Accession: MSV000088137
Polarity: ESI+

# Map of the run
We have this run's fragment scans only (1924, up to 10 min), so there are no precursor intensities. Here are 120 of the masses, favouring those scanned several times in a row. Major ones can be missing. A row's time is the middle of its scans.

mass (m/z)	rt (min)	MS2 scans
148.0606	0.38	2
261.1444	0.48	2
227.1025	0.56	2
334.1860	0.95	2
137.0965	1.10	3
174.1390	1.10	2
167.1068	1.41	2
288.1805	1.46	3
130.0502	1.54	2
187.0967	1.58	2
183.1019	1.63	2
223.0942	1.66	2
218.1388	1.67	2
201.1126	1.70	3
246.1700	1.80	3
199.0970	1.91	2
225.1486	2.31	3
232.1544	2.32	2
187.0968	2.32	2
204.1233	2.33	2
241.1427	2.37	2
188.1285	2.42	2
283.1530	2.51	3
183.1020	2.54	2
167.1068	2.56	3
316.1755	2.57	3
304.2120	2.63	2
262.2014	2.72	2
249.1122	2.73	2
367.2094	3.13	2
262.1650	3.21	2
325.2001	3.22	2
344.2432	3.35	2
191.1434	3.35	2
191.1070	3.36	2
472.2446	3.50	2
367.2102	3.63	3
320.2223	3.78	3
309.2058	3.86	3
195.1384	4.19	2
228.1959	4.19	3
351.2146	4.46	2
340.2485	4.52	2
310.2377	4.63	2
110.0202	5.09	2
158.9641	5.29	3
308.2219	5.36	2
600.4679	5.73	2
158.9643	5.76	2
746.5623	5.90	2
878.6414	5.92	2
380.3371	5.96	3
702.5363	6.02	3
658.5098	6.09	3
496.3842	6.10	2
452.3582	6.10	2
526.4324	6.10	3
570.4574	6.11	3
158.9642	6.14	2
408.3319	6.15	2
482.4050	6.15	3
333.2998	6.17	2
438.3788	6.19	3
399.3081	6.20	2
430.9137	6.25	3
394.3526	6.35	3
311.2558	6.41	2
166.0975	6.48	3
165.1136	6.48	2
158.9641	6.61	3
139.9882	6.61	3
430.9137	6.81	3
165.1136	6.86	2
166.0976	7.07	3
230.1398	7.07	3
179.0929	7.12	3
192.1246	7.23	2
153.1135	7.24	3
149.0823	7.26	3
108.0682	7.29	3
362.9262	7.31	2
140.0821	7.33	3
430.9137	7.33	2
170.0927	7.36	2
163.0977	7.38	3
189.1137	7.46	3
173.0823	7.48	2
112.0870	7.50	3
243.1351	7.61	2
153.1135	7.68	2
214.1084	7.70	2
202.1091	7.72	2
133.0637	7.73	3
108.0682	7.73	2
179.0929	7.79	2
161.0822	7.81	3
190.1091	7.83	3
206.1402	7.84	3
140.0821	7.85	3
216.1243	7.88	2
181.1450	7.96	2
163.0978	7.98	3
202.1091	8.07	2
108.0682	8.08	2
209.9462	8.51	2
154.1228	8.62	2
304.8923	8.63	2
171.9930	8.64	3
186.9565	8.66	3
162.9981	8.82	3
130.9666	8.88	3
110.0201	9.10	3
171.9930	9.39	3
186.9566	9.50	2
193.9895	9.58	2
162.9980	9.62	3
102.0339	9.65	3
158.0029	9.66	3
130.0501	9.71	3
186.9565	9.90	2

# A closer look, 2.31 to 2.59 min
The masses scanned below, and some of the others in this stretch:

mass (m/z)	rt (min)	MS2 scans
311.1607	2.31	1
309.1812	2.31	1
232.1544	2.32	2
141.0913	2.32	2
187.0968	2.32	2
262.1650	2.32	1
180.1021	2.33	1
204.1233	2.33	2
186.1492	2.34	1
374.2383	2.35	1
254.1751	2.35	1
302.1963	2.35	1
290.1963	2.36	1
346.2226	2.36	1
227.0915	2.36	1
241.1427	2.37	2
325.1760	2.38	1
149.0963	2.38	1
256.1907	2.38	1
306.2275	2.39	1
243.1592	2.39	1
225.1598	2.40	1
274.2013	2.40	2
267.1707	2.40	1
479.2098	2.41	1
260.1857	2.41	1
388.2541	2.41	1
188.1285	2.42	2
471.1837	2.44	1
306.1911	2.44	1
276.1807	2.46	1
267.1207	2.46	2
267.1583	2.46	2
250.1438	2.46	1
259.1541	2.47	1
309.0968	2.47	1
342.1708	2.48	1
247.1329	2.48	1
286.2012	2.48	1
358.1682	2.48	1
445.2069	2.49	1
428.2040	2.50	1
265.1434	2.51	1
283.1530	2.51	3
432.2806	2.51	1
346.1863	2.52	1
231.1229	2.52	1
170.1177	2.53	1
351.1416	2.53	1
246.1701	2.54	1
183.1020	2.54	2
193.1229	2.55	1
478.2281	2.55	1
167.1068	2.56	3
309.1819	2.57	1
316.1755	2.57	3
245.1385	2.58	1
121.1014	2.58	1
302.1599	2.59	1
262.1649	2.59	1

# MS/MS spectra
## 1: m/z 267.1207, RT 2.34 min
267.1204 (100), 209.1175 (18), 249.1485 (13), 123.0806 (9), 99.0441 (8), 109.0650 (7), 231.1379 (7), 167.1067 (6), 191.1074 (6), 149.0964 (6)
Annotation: Ion C12H20NaO5+, likely [M+Na]+ of C12H20O5; structure open.
Annotated peaks:
  267.1204 C12H20NaO5+ precursor
  209.1175 C12H17O3+
  191.1074 C12H15O2+
  167.1067 C10H15O2+
  149.0964 C10H13O+
  123.0806 C8H11O+
  109.0650 C7H9O+
  99.0441 C5H7O2+

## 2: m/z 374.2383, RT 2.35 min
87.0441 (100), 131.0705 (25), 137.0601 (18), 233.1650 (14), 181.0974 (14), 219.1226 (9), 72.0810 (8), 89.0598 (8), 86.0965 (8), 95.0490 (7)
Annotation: Low-mass fragments fit 137.0601 C8H9O2+, 131.0705 C6H11O3+, 95.0490 C6H7O+, 89.0598 C4H9O2+, 87.0441 C4H7O2+, 86.0965 C5H12N+, 72.0810 C4H10N+. Formula: undetermined. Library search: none.

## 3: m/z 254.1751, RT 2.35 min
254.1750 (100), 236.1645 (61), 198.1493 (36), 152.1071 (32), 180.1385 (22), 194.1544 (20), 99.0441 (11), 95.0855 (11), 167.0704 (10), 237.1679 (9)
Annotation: The ion is C14H24NO3+.
Annotated peaks:
  254.1750 C14H24NO3+ precursor
  236.1645 C14H22NO2+ loss of H2O
  198.1493 C11H20NO2+ loss of C3H4O
  194.1544 C12H20NO+ loss of C2H4O2
  180.1385 C11H18NO+ loss of C3H6O2
  167.0704 C9H11O3+ loss of C5H13N
  152.1071 C9H14NO+
  99.0441 C5H7O2+
  95.0855 C7H11+

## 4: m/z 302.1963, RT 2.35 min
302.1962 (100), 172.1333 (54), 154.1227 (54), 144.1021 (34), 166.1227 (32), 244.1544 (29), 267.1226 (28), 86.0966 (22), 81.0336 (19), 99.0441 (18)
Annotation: The ion is C15H28NO5+.
Annotated peaks:
  302.1962 C15H28NO5+ precursor
  244.1544 C12H22NO4+ loss of C3H6O
  172.1333 C9H18NO2+
  166.1227 C10H16NO+
  154.1227 C9H16NO+
  144.1021 C7H14NO2+
  99.0441 C5H7O2+
  86.0966 C5H12N+
  81.0336 C5H5O+
Structure candidates for C15H27NO5 [M+H]+, most likely first:
  CC(CCC=CC(=O)N(C)C)OC1OC(C)C(O)CC1O (14%)
  CCNC(=O)C=CCCC(C)OC1OC(C)C(O)CC1O (11%)
  something else (75%)

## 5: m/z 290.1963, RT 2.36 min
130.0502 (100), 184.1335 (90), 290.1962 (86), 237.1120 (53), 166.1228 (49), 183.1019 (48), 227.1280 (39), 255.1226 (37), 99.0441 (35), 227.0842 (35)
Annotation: Best ion formula, uncertain: C14H28NO5+. A better scan would help confirm this.
Annotated peaks:
  290.1962 C14H28NO5+ precursor
  227.1280 C12H19O4+
  184.1335 C10H18NO2+
  130.0502 C5H8NO3+
  99.0441 C5H7O2+

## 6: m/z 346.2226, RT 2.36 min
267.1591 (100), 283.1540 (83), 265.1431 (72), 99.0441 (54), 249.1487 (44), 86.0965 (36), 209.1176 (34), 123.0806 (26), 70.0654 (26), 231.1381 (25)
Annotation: Best ion formula, uncertain: C17H32NO6+.
Annotated peaks:
  283.1540 C15H23O5+
  267.1591 C15H23O4+
  265.1431 C15H21O4+
  249.1487 C15H21O3+
  231.1381 C15H19O2+
  123.0806 C8H11O+
  99.0441 C5H7O2+

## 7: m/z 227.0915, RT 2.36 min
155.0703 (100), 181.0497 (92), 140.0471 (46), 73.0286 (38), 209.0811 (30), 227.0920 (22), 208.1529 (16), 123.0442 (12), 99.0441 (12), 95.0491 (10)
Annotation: Ion C11H15O5+, likely [M+H]+ of C11H14O5; structure open.
Annotated peaks:
  227.0920 C11H15O5+ precursor
  209.0811 C11H13O4+ loss of H2O
  181.0497 C9H9O4+ loss of C2H6O
  155.0703 C8H11O3+ loss of C3H4O2
  140.0471 C7H8O3+•
  123.0442 C7H7O2+
  99.0441 C5H7O2+
  95.0491 C6H7O+
  73.0286 C3H5O2+
Structure candidates for C11H14O5 [M+H]+, most likely first:
  COc1cc(C(=O)CCO)cc(OC)c1O (44%)
  COc1cc(C(=O)CCO)cc(CO)c1O (3%)
  something else (53%)

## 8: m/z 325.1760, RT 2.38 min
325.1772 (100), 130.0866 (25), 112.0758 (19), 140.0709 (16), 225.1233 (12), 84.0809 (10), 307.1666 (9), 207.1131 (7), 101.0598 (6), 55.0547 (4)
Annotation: Best ion formula, uncertain: C16H25N2O5+.
Annotated peaks:
  325.1772 C16H25N2O5+ precursor
  307.1666 C16H23N2O4+ loss of H2O
  225.1233 C11H17N2O3+
  207.1131 C11H15N2O2+
  140.0709 C7H10NO2+
  130.0866 C6H12NO2+
  112.0758 C6H10NO+
  101.0598 C5H9O2+
  84.0809 C5H10N+
  55.0547 C4H7+

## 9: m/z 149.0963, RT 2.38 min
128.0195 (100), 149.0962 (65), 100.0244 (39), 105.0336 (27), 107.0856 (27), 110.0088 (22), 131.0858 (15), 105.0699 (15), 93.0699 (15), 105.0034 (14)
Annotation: The ion is C10H13O+.

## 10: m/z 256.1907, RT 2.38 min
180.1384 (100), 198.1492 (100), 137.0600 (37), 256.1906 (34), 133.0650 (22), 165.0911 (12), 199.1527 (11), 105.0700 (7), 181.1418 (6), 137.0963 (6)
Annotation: Ion C14H26NO3+, likely [M+H]+ of C14H25NO3; structure open.
Annotated peaks:
  256.1906 C14H26NO3+ precursor
  198.1492 C11H20NO2+ loss of C3H6O
  180.1384 C11H18NO+ loss of C3H8O2
  137.0963 C9H13O+
  137.0600 C8H9O2+
  133.0650 C9H9O+
  105.0700 C8H9+
Structure candidates for C14H25NO3 [M+H]+, most likely first:
  CC(=O)CC(C)NCC1(CC(=O)O)CCCCC1 (in silico) (19%)
  something else (81%)

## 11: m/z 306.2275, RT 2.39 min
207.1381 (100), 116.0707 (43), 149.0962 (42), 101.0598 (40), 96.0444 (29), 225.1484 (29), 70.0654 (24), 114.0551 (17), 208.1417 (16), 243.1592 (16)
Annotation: Best ion formula, uncertain: C15H32NO5+. A better scan would help confirm this.
Annotated peaks:
  243.1592 C13H23O4+
  225.1484 C13H21O3+
  207.1381 C13H19O2+
  149.0962 C10H13O+
  101.0598 C5H9O2+

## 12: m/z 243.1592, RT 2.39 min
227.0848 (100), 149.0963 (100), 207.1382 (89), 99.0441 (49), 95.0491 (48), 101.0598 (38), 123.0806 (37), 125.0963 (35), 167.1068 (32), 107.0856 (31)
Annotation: Neutral losses: 2 H2O to 207.1382. Low-mass fragments fit 125.0963 C8H13O+, 123.0806 C8H11O+, 107.0856 C8H11+, 101.0598 C5H9O2+, 99.0441 C5H7O2+, 95.0491 C6H7O+. Formula: undetermined. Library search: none.

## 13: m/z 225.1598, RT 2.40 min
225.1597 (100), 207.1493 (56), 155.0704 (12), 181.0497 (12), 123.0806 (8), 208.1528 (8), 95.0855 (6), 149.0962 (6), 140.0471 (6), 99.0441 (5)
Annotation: Ion C12H21N2O2+, likely [M+H]+ of C12H20N2O2; structure open.
Annotated peaks:
  225.1597 C12H21N2O2+ precursor
  207.1493 C12H19N2O+ loss of H2O
  149.0962 C10H13O+ loss of C2H8N2O
  123.0806 C8H11O+
  99.0441 C5H7O2+
  95.0855 C7H11+

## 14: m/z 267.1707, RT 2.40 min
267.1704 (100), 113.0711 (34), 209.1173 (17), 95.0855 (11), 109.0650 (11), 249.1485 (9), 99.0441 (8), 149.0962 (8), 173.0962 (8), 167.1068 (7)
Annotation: Best ion formula, uncertain: C14H23N2O3+.
Annotated peaks:
  267.1704 C14H23N2O3+ precursor
  209.1173 C12H17O3+ loss of C2H6N2
  173.0962 C12H13O+
  167.1068 C10H15O2+
  149.0962 C10H13O+
  113.0711 C5H9N2O+
  109.0650 C7H9O+
  99.0441 C5H7O2+
  95.0855 C7H11+

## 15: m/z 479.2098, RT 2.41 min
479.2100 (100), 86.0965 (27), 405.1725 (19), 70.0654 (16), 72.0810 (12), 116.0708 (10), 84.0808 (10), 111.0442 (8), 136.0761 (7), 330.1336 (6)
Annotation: Low-mass fragments fit 136.0761 C8H10NO+, 116.0708 C5H10NO2+, 111.0442 C6H7O2+, 86.0965 C5H12N+, 84.0808 C5H10N+, 72.0810 C4H10N+, 70.0654 C4H8N+. Commonly read as 136.0761 (tyrosine immonium), 86.0965 (leucine or isoleucine immonium), 84.0808 (lysine or pipecolate immonium), though other structures fit. Formula: undetermined. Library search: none.

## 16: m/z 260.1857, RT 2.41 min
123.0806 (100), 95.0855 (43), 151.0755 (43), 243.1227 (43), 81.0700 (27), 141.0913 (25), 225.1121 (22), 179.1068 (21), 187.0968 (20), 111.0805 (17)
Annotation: Ion C13H26NO4+, likely [M+NH4]+ of C13H22O4; structure open.
Annotated peaks:
  187.0968 C9H15O4+ loss of C4H11N
  179.1068 C11H15O2+
  141.0913 C8H13O2+
  123.0806 C8H11O+
  111.0805 C7H11O+
  95.0855 C7H11+
  81.0700 C6H9+

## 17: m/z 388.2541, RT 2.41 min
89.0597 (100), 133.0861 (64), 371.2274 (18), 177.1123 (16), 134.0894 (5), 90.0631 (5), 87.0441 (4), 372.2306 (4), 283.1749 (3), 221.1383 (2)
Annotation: Likely Octaethylene glycol, OCCOCCOCCOCCOCCOCCOCCOCCO (C16H34O9, [M+NH4]+). Class: Organooxygen compounds.
Annotated peaks:
  371.2274 C16H35O9+ loss of NH3
  177.1123 C8H17O4+ (*CCOCCOCCOCCO)
  133.0861 C6H13O3+ (*CCOCCOCCO)
  89.0597 C4H9O2+ (*CCOCCO)
  87.0441 C4H7O2+
Structure candidates for C16H34O9 [M+NH4]+, most likely first:
  Octaethylene glycol, OCCOCCOCCOCCOCCOCCOCCOCCO (90%)
  something else (10%)

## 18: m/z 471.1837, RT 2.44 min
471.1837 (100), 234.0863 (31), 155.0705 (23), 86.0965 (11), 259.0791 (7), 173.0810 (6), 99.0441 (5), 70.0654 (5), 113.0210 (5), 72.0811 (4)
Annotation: Low-mass fragments fit 155.0705 C8H11O3+, 99.0441 C5H7O2+, 86.0965 C5H12N+, 72.0811 C4H10N+, 70.0654 C4H8N+. Commonly read as 70.0654 (proline immonium), though other structures fit. Formula: undetermined. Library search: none.

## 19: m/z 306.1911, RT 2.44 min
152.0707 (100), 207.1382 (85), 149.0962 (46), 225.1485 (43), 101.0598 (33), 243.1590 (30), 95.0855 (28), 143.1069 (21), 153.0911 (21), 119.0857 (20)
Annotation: Best ion formula, uncertain: C14H28NO6+.
Annotated peaks:
  243.1590 C13H23O4+ loss of CH5NO2
  225.1485 C13H21O3+
  207.1382 C13H19O2+
  153.0911 C9H13O2+
  152.0707 C8H10NO2+
  149.0962 C10H13O+
  143.1069 C8H15O2+
  119.0857 C9H11+
  101.0598 C5H9O2+
  95.0855 C7H11+

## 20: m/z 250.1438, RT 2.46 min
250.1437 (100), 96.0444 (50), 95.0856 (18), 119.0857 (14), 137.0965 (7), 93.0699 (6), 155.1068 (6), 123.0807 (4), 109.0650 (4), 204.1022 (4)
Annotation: The ion is C14H20NO3+.
Annotated peaks:
  250.1437 C14H20NO3+ precursor
  204.1022 C12H14NO2+ loss of C2H6O
  155.1068 C9H15O2+ loss of C5H5NO
  137.0965 C9H13O+
  123.0807 C8H11O+
  119.0857 C9H11+
  109.0650 C7H9O+
  96.0444 C5H6NO+
  95.0856 C7H11+
  93.0699 C7H9+

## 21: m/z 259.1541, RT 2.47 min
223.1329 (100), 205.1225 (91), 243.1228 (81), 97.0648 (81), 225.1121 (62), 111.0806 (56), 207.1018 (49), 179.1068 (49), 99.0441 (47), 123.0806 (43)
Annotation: The ion is C13H23O5+.
Annotated peaks:
  243.1228 C12H19O5+ loss of CH4
  225.1121 C12H17O4+
  223.1329 C13H19O3+ loss of 2 H2O
  207.1018 C12H15O3+
  205.1225 C13H17O2+ loss of 3 H2O
  179.1068 C11H15O2+
  123.0806 C8H11O+
  111.0806 C7H11O+
  99.0441 C5H7O2+
  97.0648 C6H9O+

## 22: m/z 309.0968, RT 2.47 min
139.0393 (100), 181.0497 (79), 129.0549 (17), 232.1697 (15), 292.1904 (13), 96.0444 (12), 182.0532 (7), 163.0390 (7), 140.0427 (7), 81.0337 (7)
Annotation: Best ion formula, uncertain: C15H17O7+.
Annotated peaks:
  181.0497 C9H9O4+
  163.0390 C9H7O3+
  139.0393 C7H7O3+
  129.0549 C6H9O3+
  81.0337 C5H5O+

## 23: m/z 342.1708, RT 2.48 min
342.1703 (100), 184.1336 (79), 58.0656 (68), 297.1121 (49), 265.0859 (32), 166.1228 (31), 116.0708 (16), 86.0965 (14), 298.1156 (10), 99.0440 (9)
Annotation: Ion C20H24NO4+, likely [M]+ of C20H24NO4; structure open.
Annotated peaks:
  342.1703 C20H24NO4+ precursor
  297.1121 C18H17O4+ loss of C2H7N
  265.0859 C17H13O3+
  184.1336 C10H18NO2+
  166.1228 C10H16NO+
  116.0708 C5H10NO2+
  99.0440 C5H7O2+
  86.0965 C5H12N+
  58.0656 C3H8N+
Structure candidates, most likely first:
  Magnoflorine, COc1cc2c3c(c1[O-])-c1c(ccc(OC)c1O)CC3[N+](C)(C)CC2 as [M+H]+ (24%)
  COc1cc2c(cc1O)CC1c3c(cc(O)c(OC)c3-2)CC[N+]1(C)C as [M]+ (8%)
  COc1cc2c3c(c1O)-c1c(ccc(O)c1OC)CC3[N+](C)(C)CC2 as [M]+ (7%)
  COc1cc(O)c2ccc3c(CCN(C)C)cc(O)c(OC)c3c2c1 as [M+H]+ (6%)
  COc1ccc2c(c1O)-c1c(OC)c(O)cc3c1C(C2)[N+](C)(C)CC3 as [M]+ (5%)
  something else (50%)

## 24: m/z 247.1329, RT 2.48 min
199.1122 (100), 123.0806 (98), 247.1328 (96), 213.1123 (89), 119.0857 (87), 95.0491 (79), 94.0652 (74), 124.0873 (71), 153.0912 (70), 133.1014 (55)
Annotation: The ion is C15H19O3+.
Annotated peaks:
  247.1328 C15H19O3+ precursor
  199.1122 C14H15O+ loss of CH4O2
  153.0912 C9H13O2+ loss of C6H6O
  133.1014 C10H13+
  123.0806 C8H11O+
  119.0857 C9H11+
  95.0491 C6H7O+

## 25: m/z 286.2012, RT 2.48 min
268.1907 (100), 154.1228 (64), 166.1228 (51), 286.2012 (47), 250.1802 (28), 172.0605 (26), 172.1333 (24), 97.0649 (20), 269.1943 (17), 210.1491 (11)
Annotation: The ion is C15H28NO4+.
Annotated peaks:
  286.2012 C15H28NO4+ precursor
  268.1907 C15H26NO3+ loss of H2O
  250.1802 C15H24NO2+ loss of 2 H2O
  210.1491 C12H20NO2+ loss of C3H8O2
  172.1333 C9H18NO2+
  172.0605 C7H10NO4+
  166.1228 C10H16NO+
  154.1228 C9H16NO+
  97.0649 C6H9O+

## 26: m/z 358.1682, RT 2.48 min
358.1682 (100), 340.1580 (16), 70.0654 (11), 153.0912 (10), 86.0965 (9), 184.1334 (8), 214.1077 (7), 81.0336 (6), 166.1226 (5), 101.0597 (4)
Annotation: Neutral losses: H2O to 340.1580. Tentative formulas, best first: C17H28NO5S+, score 0.86. Assuming C17H28NO5S+: peaks explained: 340.1580 C17H26NO4S+, 214.1077 C10H16NO4+, 184.1334 C10H18NO2+, 166.1226 C10H16NO+, 153.0912 C9H13O2+, 101.0597 C5H9O2+, 86.0965 C5H12N+, 81.0336 C5H5O+, 70.0654 C4H8N+. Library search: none.

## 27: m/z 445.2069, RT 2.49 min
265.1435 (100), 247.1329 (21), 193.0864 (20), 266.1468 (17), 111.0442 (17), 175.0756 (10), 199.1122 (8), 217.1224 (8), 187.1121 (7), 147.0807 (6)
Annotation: Level 2: C21H32O10 | [M+H]+ | CC(C=CC1(O)C2(C)COC1(C)CC(OC1OC(CO)C(O)C(O)C1O)C2)=CC(=O)O Regioisomers cannot be ruled out by MS2. (Lipids and lipid-like molecules > Prenol lipids).
Annotated peaks:
  265.1435 C15H21O4+
  247.1329 C15H19O3+
  217.1224 C14H17O2+
  199.1122 C14H15O+
  193.0864 C11H13O3+
  187.1121 C13H15O+
  175.0756 C11H11O2+
  147.0807 C10H11O+
  111.0442 C6H7O2+

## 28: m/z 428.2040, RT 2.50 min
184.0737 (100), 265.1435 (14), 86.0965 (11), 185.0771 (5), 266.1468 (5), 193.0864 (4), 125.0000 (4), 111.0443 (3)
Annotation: Tentatively the lipid LPC 9:1;O2 (C17H34NO9P, [M+H]+).
Annotated peaks:
  265.1435 C15H21O4+
  193.0864 C11H13O3+
  184.0737 C5H15NO4P+
  86.0965 C5H12N+

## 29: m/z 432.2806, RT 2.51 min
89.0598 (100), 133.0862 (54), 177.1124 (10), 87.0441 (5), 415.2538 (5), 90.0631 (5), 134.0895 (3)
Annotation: Likely Nonaethylene glycol, OCCOCCOCCOCCOCCOCCOCCOCCOCCO (C18H38O10, [M+NH4]+). Class: Organooxygen compounds.
Annotated peaks:
  415.2538 C18H39O10+ loss of NH3
  177.1124 C8H17O4+ (*CCOCCOCCOCCO)
  133.0862 C6H13O3+ (*CCOCCOCCO)
  89.0598 C4H9O2+ (*CCOCCO)
  87.0441 C4H7O2+
Structure candidates for C18H38O10 [M+NH4]+, most likely first:
  Nonaethylene glycol, OCCOCCOCCOCCOCCOCCOCCOCCOCCO (87%)
  something else (13%)

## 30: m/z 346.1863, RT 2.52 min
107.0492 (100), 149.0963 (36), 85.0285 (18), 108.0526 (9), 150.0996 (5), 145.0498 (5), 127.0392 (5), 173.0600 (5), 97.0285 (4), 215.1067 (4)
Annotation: Likely Rhododendrin, CC(CCc1ccc(O)cc1)OC1OC(CO)C(O)C(O)C1O or a close isomer (C16H24O7, [M+NH4]+). Class: Fatty Acyls.
Annotated peaks:
  173.0600 C11H9O2+
  149.0963 C10H13O+
  145.0498 C6H9O4+
  127.0392 C6H7O3+
  107.0492 C7H7O+
  85.0285 C4H5O2+

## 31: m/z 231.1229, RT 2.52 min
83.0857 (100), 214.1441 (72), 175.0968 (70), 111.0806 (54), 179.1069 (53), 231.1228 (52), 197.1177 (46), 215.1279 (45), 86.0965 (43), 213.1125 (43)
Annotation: Neutral losses: H2O to 213.1125. Low-mass fragments fit 111.0806 C7H11O+, 86.0965 C5H12N+, 83.0857 C6H11+. Commonly read as 86.0965 (leucine or isoleucine immonium), though other structures fit. Formula: undetermined. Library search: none.

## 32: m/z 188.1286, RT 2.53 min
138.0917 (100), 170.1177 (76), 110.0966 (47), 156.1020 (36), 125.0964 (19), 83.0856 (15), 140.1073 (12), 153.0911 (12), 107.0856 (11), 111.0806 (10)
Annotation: Ion C9H18NO3+, likely [M+H]+ of C9H17NO3; structure open.
Annotated peaks:
  170.1177 C9H16NO2+ loss of H2O
  156.1020 C8H14NO2+ loss of CH4O
  153.0911 C9H13O2+ loss of H2O + NH3
  140.1073 C8H14NO+ loss of CH4O2
  138.0917 C8H12NO+
  125.0964 C8H13O+ loss of CH5NO2
  111.0806 C7H11O+ loss of C2H7NO2
  110.0966 C7H12N+ loss of C2H6O3
  107.0856 C8H11+
  83.0856 C6H11+

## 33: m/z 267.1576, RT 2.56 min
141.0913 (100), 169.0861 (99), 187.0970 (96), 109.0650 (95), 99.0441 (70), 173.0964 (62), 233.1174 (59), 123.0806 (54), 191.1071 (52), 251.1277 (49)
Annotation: Best ion formula, uncertain: C15H23O4+.
Annotated peaks:
  251.1277 C14H19O4+ loss of CH4
  233.1174 C14H17O3+
  191.1071 C12H15O2+ loss of C3H8O2
  187.0970 C9H15O4+ loss of C6H8
  173.0964 C12H13O+
  169.0861 C9H13O3+ loss of C6H10O
  141.0913 C8H13O2+
  123.0806 C8H11O+
  109.0650 C7H9O+
  99.0441 C5H7O2+

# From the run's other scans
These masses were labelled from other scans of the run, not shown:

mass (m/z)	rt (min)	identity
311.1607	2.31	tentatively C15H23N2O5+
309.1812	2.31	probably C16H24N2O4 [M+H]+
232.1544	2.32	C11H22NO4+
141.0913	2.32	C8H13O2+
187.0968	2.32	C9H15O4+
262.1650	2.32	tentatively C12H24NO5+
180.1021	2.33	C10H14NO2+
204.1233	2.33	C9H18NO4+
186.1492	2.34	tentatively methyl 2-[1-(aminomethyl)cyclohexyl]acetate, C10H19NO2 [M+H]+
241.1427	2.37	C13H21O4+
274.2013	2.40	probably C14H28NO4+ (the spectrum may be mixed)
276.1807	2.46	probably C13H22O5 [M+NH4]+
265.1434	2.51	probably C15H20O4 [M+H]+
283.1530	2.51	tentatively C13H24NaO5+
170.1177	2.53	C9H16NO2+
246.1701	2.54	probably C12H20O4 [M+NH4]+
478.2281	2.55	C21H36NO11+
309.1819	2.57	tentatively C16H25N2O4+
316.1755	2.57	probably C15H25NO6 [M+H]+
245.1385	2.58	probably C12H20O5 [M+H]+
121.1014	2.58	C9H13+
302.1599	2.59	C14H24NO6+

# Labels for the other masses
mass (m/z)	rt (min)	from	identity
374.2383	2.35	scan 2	unknown
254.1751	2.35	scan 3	C14H24NO3+
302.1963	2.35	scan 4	C15H28NO5+
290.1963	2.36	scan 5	tentatively C14H28NO5+
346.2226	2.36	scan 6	tentatively C17H32NO6+
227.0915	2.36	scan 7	probably C11H14O5 [M+H]+
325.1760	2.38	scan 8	tentatively C16H25N2O5+
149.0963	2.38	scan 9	probably C10H13O+
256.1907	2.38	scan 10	probably C14H25NO3 [M+H]+
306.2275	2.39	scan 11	tentatively C15H32NO5+
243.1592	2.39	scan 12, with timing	probably [M+H]+ of the molecule that gives 260.1857 (C13H22O4)
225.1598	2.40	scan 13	probably C12H20N2O2 [M+H]+
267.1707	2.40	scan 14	tentatively C14H23N2O3+
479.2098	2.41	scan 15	unknown
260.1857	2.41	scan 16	probably C13H22O4 [M+NH4]+
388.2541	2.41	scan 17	likely Octaethylene glycol, C16H34O9 [M+NH4]+, usually a lab contaminant
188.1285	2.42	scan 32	probably C9H17NO3 [M+H]+
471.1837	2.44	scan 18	unknown
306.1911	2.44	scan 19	tentatively C14H28NO6+
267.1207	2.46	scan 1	probably C12H20O5 [M+Na]+
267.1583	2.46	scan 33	tentatively C15H23O4+
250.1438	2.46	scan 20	C14H20NO3+
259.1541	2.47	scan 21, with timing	probably [M+H]+ of the molecule that gives 276.1807 (C13H22O5)
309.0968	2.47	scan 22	tentatively C15H17O7+
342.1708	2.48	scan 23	probably C20H24NO4 [M]+
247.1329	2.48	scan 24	C15H19O3+
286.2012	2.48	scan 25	C15H28NO4+
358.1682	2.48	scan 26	unknown
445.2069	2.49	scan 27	putatively CC(C=CC1(O)C2(C)COC1(C)CC(OC1OC(CO)C(O)C(O)C1O)C2)=CC(=O)O or an isomer, C21H32O10 [M+H]+
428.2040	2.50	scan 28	tentatively LPC 9:1;O2, C17H34NO9P [M+H]+
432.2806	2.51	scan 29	likely Nonaethylene glycol, C18H38O10 [M+NH4]+, usually a lab contaminant
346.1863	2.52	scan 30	likely Rhododendrin or an isomer, C16H24O7 [M+NH4]+
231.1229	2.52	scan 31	unknown
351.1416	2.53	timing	probably [M+Na]+ of the molecule that gives 346.1863 (likely Rhododendrin or an isomer)
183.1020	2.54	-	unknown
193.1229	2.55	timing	probably [M+H-2H2O]+ of the molecule that gives 246.1701 (C12H20O4)
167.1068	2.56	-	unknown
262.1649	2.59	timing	probably [M+NH4]+ of the molecule that gives 245.1385 (C12H20O5)

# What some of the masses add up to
- At 2.41 min, 2 masses probably come from one molecule, C13H22O4: 260.1857 [M+NH4]+ and 243.1592 [M+H]+.
- At 2.46 min, 2 masses probably come from one molecule, C13H22O5: 276.1807 [M+NH4]+ and 259.1541 [M+H]+.
- At 2.52 min, 2 masses probably come from one molecule, likely Rhododendrin or an isomer (C16H24O7): 346.1863 [M+NH4]+ and 351.1416 [M+Na]+.
- At 2.54 min, 2 masses probably come from one molecule, C12H20O4: 246.1701 [M+NH4]+ and 193.1229 [M+H-2H2O]+.
- At 2.58 min, 2 masses probably come from one molecule, C12H20O5: 245.1385 [M+H]+ and 262.1649 [M+NH4]+.